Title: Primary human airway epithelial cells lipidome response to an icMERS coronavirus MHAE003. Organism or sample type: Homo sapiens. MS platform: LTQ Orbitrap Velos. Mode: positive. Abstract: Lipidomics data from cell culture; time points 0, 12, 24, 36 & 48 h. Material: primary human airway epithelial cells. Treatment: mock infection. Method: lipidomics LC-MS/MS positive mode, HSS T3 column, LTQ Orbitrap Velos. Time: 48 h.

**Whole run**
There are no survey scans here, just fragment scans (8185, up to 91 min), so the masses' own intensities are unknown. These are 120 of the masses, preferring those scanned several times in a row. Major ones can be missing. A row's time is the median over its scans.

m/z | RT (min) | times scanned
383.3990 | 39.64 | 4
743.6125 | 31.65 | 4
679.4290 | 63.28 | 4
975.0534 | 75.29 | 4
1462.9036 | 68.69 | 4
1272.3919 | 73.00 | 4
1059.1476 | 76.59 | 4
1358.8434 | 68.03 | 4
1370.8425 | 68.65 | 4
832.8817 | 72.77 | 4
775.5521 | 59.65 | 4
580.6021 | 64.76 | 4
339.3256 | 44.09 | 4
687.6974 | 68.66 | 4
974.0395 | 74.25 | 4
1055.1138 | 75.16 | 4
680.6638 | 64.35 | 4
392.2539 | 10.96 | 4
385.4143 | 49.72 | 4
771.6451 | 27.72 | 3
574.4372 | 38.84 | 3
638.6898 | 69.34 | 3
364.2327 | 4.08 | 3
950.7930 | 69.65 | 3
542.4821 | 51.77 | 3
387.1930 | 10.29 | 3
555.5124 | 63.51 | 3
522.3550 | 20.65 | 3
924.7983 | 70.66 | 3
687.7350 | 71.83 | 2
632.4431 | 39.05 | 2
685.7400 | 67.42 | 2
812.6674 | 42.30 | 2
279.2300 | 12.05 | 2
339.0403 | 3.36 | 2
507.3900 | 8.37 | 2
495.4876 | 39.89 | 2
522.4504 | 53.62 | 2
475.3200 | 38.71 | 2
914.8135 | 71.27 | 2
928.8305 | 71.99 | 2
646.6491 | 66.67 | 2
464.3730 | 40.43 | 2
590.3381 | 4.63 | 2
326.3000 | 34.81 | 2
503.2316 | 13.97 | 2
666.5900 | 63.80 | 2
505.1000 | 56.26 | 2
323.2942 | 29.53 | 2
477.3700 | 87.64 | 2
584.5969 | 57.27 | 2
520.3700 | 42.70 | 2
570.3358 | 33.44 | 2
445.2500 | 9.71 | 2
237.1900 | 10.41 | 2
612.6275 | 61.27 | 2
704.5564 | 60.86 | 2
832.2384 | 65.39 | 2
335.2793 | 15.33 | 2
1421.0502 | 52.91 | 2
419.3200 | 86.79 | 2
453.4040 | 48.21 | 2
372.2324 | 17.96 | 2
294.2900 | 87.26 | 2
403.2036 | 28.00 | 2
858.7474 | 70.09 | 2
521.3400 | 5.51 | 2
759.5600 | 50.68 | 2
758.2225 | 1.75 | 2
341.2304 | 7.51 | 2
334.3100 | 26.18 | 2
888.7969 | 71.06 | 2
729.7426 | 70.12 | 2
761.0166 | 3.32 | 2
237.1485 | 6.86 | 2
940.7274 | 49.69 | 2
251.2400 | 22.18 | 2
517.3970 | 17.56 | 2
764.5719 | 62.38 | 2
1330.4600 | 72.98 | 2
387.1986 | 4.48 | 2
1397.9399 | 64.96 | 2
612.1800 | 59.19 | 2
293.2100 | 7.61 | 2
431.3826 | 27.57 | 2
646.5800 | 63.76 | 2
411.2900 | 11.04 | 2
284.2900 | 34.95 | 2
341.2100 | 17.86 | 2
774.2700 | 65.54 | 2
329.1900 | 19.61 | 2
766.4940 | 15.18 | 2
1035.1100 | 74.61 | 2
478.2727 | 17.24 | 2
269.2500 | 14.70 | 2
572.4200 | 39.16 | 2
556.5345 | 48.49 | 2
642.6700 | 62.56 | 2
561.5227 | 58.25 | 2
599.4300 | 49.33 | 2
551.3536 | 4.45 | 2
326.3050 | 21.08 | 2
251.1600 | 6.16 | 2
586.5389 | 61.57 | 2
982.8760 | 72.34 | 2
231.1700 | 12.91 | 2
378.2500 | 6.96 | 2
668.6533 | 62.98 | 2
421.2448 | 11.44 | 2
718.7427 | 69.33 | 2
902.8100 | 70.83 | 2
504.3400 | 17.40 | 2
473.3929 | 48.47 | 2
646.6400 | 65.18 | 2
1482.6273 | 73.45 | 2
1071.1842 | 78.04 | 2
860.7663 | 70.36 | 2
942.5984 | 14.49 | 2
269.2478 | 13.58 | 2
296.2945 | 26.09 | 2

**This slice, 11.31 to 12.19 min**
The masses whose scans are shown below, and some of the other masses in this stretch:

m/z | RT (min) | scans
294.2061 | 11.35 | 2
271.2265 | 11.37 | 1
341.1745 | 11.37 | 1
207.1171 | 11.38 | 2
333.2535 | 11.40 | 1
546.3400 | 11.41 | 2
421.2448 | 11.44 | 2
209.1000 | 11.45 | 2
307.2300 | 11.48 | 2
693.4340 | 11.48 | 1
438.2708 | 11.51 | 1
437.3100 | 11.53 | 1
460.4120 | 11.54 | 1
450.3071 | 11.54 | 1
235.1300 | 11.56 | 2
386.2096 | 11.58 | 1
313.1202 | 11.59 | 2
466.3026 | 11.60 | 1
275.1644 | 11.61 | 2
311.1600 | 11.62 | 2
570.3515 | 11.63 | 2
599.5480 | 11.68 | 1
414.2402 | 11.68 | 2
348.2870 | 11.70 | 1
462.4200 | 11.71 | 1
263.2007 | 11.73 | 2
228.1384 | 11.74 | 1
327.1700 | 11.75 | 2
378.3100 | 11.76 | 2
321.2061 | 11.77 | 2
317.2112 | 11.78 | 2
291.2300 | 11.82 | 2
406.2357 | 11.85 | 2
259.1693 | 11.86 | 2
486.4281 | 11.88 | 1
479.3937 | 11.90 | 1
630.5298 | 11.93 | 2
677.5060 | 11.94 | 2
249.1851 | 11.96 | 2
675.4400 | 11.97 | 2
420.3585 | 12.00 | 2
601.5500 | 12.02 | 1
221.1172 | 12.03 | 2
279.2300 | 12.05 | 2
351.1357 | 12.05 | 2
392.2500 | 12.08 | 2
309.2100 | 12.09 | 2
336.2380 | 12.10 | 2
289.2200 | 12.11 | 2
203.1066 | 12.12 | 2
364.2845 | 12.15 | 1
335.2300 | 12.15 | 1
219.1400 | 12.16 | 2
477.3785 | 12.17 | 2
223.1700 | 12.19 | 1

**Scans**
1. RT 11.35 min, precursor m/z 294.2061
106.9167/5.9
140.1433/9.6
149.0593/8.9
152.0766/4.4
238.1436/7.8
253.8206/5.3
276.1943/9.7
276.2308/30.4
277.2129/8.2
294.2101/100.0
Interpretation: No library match. Formula: undetermined. Precursor loses C4H8 to 238.1436. Low-mass fragments fit 140.1433 C9H18N+.

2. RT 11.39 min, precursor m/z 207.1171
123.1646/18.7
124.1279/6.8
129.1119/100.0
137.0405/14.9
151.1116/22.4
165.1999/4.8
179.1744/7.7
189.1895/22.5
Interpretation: Composition C16H15+; not identified further. A better scan would help confirm this. Some main peaks are unassigned, so the spectrum may be mixed.

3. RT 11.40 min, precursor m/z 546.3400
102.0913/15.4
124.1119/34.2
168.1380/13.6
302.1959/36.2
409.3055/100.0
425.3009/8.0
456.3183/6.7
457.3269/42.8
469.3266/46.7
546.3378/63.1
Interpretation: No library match. Formula: undetermined. Low-mass fragments fit 124.1119 C8H14N+.

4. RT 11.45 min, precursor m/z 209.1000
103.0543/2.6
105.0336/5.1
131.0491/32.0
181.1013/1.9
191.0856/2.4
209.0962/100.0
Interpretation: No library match. Ranked ion formulas (unconfirmed): C12H17OS+ 0.48. Low-mass fragments fit 103.0543 C8H7+.

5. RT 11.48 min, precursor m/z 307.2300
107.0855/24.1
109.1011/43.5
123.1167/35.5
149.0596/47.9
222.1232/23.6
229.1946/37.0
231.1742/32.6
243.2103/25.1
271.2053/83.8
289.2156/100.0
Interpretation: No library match. Formula: undetermined. Low-mass fragments fit 107.0855 C8H11+.

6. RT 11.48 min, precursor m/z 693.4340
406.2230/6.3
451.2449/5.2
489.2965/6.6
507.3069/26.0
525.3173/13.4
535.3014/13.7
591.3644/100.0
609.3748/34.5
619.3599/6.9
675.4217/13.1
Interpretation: Best ion formula, uncertain: C40H62NaO8+.
Fragment ions:
- 489.2965 = C30H42NaO4+
- 535.3014 = C31H44NaO6+ (C9H18O2 lost)
- 619.3599 = C36H52NaO7+ (C4H10O lost)
- 675.4217 = C40H60NaO7+ (H2O lost)

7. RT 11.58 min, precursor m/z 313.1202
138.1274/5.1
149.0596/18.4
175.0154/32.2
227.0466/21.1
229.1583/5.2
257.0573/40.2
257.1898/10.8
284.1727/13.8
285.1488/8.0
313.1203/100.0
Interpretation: Best ion formula, uncertain: C17H22KO3+. This ion alone may not settle the call.
Fragment ions:
- 149.0596 = C9H9O2+ (C8H13KO lost)
- 175.0154 = C8H8KO2+ (C9H14O lost)
- 227.0466 = C12H12KO2+ (C5H10O lost)
- 229.1583 = C16H21O+ (CHKO2 lost)
- 257.0573 = C13H14KO3+ (C4H8 lost)
- 313.1203 = C17H22KO3+ (precursor)

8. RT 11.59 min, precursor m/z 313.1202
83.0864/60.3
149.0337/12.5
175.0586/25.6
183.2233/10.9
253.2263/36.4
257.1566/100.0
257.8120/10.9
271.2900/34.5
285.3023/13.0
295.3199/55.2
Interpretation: Best ion formula, uncertain: C17H22KO3+. This ion alone may not settle the call. Some main peaks are unassigned, so the spectrum may be mixed.

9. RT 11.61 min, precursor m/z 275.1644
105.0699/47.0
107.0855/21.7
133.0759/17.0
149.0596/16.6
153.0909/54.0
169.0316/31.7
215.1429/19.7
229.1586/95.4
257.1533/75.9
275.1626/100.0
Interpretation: Composition C17H23O3+; not identified further.
Fragment ions:
- 105.0699 = C8H9+ (C9H14O3 lost)
- 107.0855 = C8H11+ (C9H12O3 lost)
- 149.0596 = C9H9O2+ (C8H14O lost)
- 153.0909 = C9H13O2+ (C8H10O lost)
- 215.1429 = C15H19O+ (C2H4O2 lost)
- 229.1586 = C16H21O+ (CH2O2 lost)
- 257.1533 = C17H21O2+ (H2O lost)
- 275.1626 = C17H23O3+ (precursor)

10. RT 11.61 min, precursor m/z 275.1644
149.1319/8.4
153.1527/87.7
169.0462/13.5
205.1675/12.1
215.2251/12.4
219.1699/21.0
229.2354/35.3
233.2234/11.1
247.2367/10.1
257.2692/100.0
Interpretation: Composition C17H23O3+; not identified further. A better scan would help confirm this. Some main peaks are unassigned, so the spectrum may be mixed.

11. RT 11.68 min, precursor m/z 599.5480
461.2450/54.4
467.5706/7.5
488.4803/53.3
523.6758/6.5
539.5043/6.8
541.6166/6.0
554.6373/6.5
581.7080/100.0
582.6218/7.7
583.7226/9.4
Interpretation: Composition C35H67N8+; not identified further. A better scan would help confirm this.

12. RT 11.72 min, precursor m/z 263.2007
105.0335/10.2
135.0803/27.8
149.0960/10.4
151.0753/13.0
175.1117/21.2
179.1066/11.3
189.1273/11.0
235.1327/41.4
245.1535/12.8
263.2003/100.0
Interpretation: Best ion formula, uncertain: C17H27O2+.
Fragment ions:
- 105.0335 = C7H5O+ (C10H22O lost)
- 135.0803 = C9H11O+ (C8H16O lost)
- 149.0960 = C10H13O+ (C7H14O lost)
- 151.0753 = C9H11O2+ (C8H16 lost)
- 175.1117 = C12H15O+ (C5H12O lost)
- 179.1066 = C11H15O2+ (C6H12 lost)
- 189.1273 = C13H17O+ (C4H10O lost)
- 263.2003 = C17H27O2+ (precursor)

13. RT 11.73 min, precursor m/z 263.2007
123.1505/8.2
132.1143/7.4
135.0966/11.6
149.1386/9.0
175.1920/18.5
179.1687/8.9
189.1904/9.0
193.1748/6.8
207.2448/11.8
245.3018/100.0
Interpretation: Best ion formula, uncertain: C17H27O2+. A better scan would help confirm this. Some main peaks are unassigned, so the spectrum may be mixed.

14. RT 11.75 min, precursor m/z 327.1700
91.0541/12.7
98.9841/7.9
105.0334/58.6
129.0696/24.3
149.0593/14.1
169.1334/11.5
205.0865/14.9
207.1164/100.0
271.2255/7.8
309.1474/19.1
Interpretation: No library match. Ranked ion formulas (unconfirmed): C19H23N2O3+ 0.33; C17H28O4P+ 0.15. Low-mass fragments fit 129.0696 C10H9+, 91.0541 C7H7+.

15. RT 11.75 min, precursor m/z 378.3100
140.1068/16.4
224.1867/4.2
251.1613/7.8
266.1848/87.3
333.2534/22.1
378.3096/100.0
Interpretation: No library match. Ranked ion formulas (unconfirmed): C22H40N3O2+ 0.53. Top candidate: [M+H]+ of C22H39N3O2. Assuming C22H40N3O2+: assigned ions: 333.2534 C20H33N2O2+, 266.1848 C14H24N3O2+, 140.1068 C8H14NO+. Precursor loses C2H7N to 333.2534.

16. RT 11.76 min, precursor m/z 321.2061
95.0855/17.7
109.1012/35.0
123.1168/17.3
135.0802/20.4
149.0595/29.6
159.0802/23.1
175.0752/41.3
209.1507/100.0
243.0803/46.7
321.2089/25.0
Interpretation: Best ion formula, uncertain: C19H29O4+.
Fragment ions:
- 95.0855 = C7H11+
- 109.1012 = C8H13+
- 123.1168 = C9H15+ (C10H14O4 lost)
- 135.0802 = C9H11O+ (C10H18O3 lost)
- 149.0595 = C9H9O2+ (C10H20O2 lost)
- 159.0802 = C11H11O+ (C8H18O3 lost)
- 175.0752 = C11H11O2+ (C8H18O2 lost)
- 321.2089 = C19H29O4+ (precursor)

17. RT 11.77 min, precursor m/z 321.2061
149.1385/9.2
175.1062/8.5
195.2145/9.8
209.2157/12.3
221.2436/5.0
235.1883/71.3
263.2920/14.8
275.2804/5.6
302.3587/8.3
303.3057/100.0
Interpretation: Best ion formula, uncertain: C19H29O4+. A better scan would help confirm this. Some main peaks are unassigned, so the spectrum may be mixed.

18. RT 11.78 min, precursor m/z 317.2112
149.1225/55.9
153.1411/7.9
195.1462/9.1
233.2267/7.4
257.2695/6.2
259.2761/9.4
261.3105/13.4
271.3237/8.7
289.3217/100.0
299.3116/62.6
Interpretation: Composition C20H29O3+; not identified further. A better scan would help confirm this. Some main peaks are unassigned, so the spectrum may be mixed.

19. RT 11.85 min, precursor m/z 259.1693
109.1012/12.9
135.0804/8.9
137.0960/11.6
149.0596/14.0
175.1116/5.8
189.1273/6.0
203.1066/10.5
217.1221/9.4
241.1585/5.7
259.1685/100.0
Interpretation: Best ion formula, uncertain: C17H23O2+. This ion alone may not settle the call.
Fragment ions:
- 109.1012 = C8H13+ (C9H10O2 lost)
- 135.0804 = C9H11O+ (C8H12O lost)
- 137.0960 = C9H13O+ (C8H10O lost)
- 149.0596 = C9H9O2+ (C8H14 lost)
- 175.1116 = C12H15O+ (C5H8O lost)
- 189.1273 = C13H17O+ (C4H6O lost)
- 203.1066 = C13H15O2+ (C4H8 lost)
- 217.1221 = C14H17O2+ (C3H6 lost)
- 241.1585 = C17H21O+ (H2O lost)
- 259.1685 = C17H23O2+ (precursor)

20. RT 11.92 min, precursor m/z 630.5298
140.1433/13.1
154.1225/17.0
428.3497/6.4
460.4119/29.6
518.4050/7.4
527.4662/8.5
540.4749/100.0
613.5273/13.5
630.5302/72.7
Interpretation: Reads as inorganic or metal-containing ion. A better scan would help confirm this.

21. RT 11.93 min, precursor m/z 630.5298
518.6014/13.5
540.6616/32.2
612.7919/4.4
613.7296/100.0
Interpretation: Reads as inorganic or metal-containing ion. A better scan would help confirm this.

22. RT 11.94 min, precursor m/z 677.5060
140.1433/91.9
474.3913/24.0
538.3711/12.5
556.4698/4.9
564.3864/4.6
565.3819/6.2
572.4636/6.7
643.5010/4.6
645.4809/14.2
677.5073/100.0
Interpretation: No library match. Ranked ion formulas (unconfirmed): C39H69N2O7+ 0.09. Precursor loses CH4O to 645.4809. Low-mass fragments fit 140.1433 C9H18N+.

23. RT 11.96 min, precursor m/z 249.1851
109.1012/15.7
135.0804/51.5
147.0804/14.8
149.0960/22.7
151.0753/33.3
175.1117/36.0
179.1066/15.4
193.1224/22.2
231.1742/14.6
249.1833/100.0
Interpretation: C16H25O2+; most likely C16H24O2 as [M+H]+. No structure assigned.
Fragment ions:
- 109.1012 = C8H13+ (C8H12O2 lost)
- 135.0804 = C9H11O+ (C7H14O lost)
- 147.0804 = C10H11O+ (C6H14O lost)
- 149.0960 = C10H13O+ (C6H12O lost)
- 151.0753 = C9H11O2+ (C7H14 lost)
- 175.1117 = C12H15O+ (C4H10O lost)
- 179.1066 = C11H15O2+ (C5H10 lost)
- 193.1224 = C12H17O2+ (C4H8 lost)
- 231.1742 = C16H23O+ (H2O lost)
- 249.1833 = C16H25O2+ (precursor)

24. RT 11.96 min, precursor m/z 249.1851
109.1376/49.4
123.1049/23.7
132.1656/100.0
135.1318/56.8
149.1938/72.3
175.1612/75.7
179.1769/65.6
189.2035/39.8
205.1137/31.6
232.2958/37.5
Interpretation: Composition C16H25O2+; not identified further. A better scan would help confirm this. Some main peaks are unassigned, so the spectrum may be mixed.

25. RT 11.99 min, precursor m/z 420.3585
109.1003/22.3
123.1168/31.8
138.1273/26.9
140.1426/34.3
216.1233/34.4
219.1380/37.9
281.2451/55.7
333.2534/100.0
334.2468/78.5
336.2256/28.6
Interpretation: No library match. Ranked ion formulas (unconfirmed): C25H46N3O2+ 0.26. Low-mass fragments fit 140.1426 C9H18N+, 138.1273 C9H16N+, 123.1168 C9H15+.

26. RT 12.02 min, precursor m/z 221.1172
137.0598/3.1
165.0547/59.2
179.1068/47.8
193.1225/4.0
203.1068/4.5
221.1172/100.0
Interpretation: Composition C13H17O3+; not identified further.
Fragment ions:
- 137.0598 = C8H9O2+ (C5H8O lost)
- 165.0547 = C9H9O3+ (C4H8 lost)
- 179.1068 = C11H15O2+ (C2H2O lost)
- 193.1225 = C12H17O2+ (CO lost)
- 203.1068 = C13H15O2+ (H2O lost)
- 221.1172 = C13H17O3+ (precursor)

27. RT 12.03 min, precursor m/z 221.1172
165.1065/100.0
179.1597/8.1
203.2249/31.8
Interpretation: Composition C13H17O3+; not identified further. A better scan would help confirm this. Some main peaks are unassigned, so the spectrum may be mixed.

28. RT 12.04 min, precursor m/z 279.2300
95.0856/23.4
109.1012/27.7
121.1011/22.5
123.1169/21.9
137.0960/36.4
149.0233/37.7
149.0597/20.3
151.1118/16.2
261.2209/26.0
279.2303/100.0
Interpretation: Composition C18H31O2+; not identified further.
Fragment ions:
- 95.0856 = C7H11+ (C11H20O2 lost)
- 109.1012 = C8H13+ (C10H18O2 lost)
- 121.1011 = C9H13+ (C9H18O2 lost)
- 123.1169 = C9H15+ (C9H16O2 lost)
- 137.0960 = C9H13O+ (C9H18O lost)
- 151.1118 = C10H15O+ (C8H16O lost)
- 261.2209 = C18H29O+ (H2O lost)
- 279.2303 = C18H31O2+ (precursor)

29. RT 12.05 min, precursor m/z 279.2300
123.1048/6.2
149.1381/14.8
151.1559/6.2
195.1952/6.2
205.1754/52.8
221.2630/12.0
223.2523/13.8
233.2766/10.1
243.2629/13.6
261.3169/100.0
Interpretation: Composition C18H31O2+; not identified further. A better scan would help confirm this. Some main peaks are unassigned, so the spectrum may be mixed.

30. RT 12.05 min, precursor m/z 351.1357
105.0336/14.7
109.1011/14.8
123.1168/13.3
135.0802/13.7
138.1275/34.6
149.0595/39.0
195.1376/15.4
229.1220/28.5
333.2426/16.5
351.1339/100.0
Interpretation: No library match. Ranked ion formulas (unconfirmed): C17H23N2O4S+ 0.13. Low-mass fragments fit 138.1275 C9H16N+, 123.1168 C9H15+, 109.1011 C8H13+.

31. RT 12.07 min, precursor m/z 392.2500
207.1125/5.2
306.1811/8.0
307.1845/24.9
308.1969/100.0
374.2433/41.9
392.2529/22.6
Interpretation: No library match. Ranked ion formulas (unconfirmed): C19H35N3NaO4+ 0.15.

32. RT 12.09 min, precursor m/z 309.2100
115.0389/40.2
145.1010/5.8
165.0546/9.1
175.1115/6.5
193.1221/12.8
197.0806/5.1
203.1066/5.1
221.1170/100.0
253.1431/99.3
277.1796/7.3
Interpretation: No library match. Formula: undetermined. Low-mass fragments fit 145.1010 C11H13+.

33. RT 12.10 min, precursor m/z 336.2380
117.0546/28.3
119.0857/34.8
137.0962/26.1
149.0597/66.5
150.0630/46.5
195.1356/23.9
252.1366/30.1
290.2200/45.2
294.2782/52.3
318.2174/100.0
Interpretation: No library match. Formula: undetermined. Low-mass fragments fit 119.0857 C9H11+, 117.0546 C5H9O3+.

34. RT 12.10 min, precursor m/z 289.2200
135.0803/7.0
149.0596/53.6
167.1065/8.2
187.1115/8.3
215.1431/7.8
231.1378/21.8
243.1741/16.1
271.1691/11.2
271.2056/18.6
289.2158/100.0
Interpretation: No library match. Formula: undetermined.

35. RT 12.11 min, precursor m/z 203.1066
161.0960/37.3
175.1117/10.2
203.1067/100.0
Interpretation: Composition C13H15O2+; not identified further.
Fragment ions:
- 161.0960 = C11H13O+ (C2H2O lost)
- 175.1117 = C12H15O+ (CO lost)
- 203.1067 = C13H15O2+ (precursor)

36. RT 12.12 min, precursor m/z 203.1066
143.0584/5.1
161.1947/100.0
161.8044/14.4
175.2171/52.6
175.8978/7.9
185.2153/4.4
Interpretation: Composition C13H15O2+; not identified further. A better scan would help confirm this. Some main peaks are unassigned, so the spectrum may be mixed.

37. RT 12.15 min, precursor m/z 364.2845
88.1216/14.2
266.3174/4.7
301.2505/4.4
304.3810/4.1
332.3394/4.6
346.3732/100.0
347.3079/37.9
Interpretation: Best ion formula, uncertain: C22H38NO3+. Some main peaks are unassigned, so the spectrum may be mixed.

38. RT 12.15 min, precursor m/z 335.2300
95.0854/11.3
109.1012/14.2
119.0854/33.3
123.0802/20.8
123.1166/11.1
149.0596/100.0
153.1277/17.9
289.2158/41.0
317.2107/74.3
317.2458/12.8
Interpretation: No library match. Formula: undetermined. Low-mass fragments fit 153.1277 C10H17O+, 123.1166 C9H15+, 119.0854 C9H11+, 109.1012 C8H13+, 95.0854 C7H11+.

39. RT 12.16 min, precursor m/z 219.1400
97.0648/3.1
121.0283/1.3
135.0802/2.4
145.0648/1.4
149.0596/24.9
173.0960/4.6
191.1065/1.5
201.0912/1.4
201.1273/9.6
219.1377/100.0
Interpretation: C14H19O2+; most likely C14H18O2 as [M+H]+. No structure assigned.
Fragment ions:
- 97.0648 = C6H9O+ (C8H10O lost)
- 121.0283 = C7H5O2+ (C7H14 lost)
- 135.0802 = C9H11O+ (C5H8O lost)
- 145.0648 = C10H9O+ (C4H10O lost)
- 149.0596 = C9H9O2+ (C5H10 lost)
- 173.0960 = C12H13O+ (C2H6O lost)
- 191.1065 = C12H15O2+ (C2H4 lost)
- 201.1273 = C14H17O+ (H2O lost)
- 219.1377 = C14H19O2+ (precursor)

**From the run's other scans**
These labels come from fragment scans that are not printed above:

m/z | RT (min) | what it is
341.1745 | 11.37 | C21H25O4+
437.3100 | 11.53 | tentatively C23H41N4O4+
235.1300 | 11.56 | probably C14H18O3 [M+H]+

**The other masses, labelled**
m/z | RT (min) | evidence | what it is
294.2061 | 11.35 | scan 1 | no label
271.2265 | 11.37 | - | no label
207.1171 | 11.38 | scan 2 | probably C16H15+ (the spectrum may be mixed)
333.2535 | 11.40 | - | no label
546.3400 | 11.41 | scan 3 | no label
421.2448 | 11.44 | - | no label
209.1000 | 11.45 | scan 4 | no label
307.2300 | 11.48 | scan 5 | no label
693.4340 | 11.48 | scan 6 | tentatively C40H62NaO8+
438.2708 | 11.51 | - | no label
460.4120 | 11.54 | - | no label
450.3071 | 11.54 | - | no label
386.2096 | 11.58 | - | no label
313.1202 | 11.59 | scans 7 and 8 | tentatively C17H22KO3+
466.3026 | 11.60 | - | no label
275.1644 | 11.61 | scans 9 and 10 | C17H23O3+
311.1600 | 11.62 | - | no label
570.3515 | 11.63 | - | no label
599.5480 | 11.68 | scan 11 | probably C35H67N8+
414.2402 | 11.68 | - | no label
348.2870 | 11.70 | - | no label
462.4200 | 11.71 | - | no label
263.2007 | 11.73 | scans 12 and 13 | tentatively C17H27O2+
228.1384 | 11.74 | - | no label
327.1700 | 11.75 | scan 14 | no label
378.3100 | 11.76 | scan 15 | no label
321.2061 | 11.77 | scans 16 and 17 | tentatively C19H29O4+
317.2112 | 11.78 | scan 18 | probably C20H29O3+ (the spectrum may be mixed)
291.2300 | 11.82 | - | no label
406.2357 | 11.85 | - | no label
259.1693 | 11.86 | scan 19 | tentatively C17H23O2+
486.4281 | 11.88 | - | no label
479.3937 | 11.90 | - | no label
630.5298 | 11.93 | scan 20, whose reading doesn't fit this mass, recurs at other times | no label (perhaps background, or a peak's tail)
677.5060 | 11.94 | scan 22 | no label
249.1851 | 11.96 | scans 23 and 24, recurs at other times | probably C16H24O2 [M+H]+ (perhaps background, or a peak's tail)
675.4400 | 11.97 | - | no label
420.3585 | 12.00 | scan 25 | no label
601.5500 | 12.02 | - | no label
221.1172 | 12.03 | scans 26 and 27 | C13H17O3+
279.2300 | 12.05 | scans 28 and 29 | C18H31O2+
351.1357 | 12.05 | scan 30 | no label
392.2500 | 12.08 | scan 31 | no label
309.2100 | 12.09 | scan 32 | no label
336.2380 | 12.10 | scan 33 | no label
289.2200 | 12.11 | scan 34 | no label
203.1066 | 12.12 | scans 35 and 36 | C13H15O2+
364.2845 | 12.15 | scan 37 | tentatively C22H38NO3+ (the spectrum may be mixed)
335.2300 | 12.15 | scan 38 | no label
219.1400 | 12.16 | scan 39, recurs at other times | probably C14H18O2 [M+H]+ (perhaps background, or a peak's tail)
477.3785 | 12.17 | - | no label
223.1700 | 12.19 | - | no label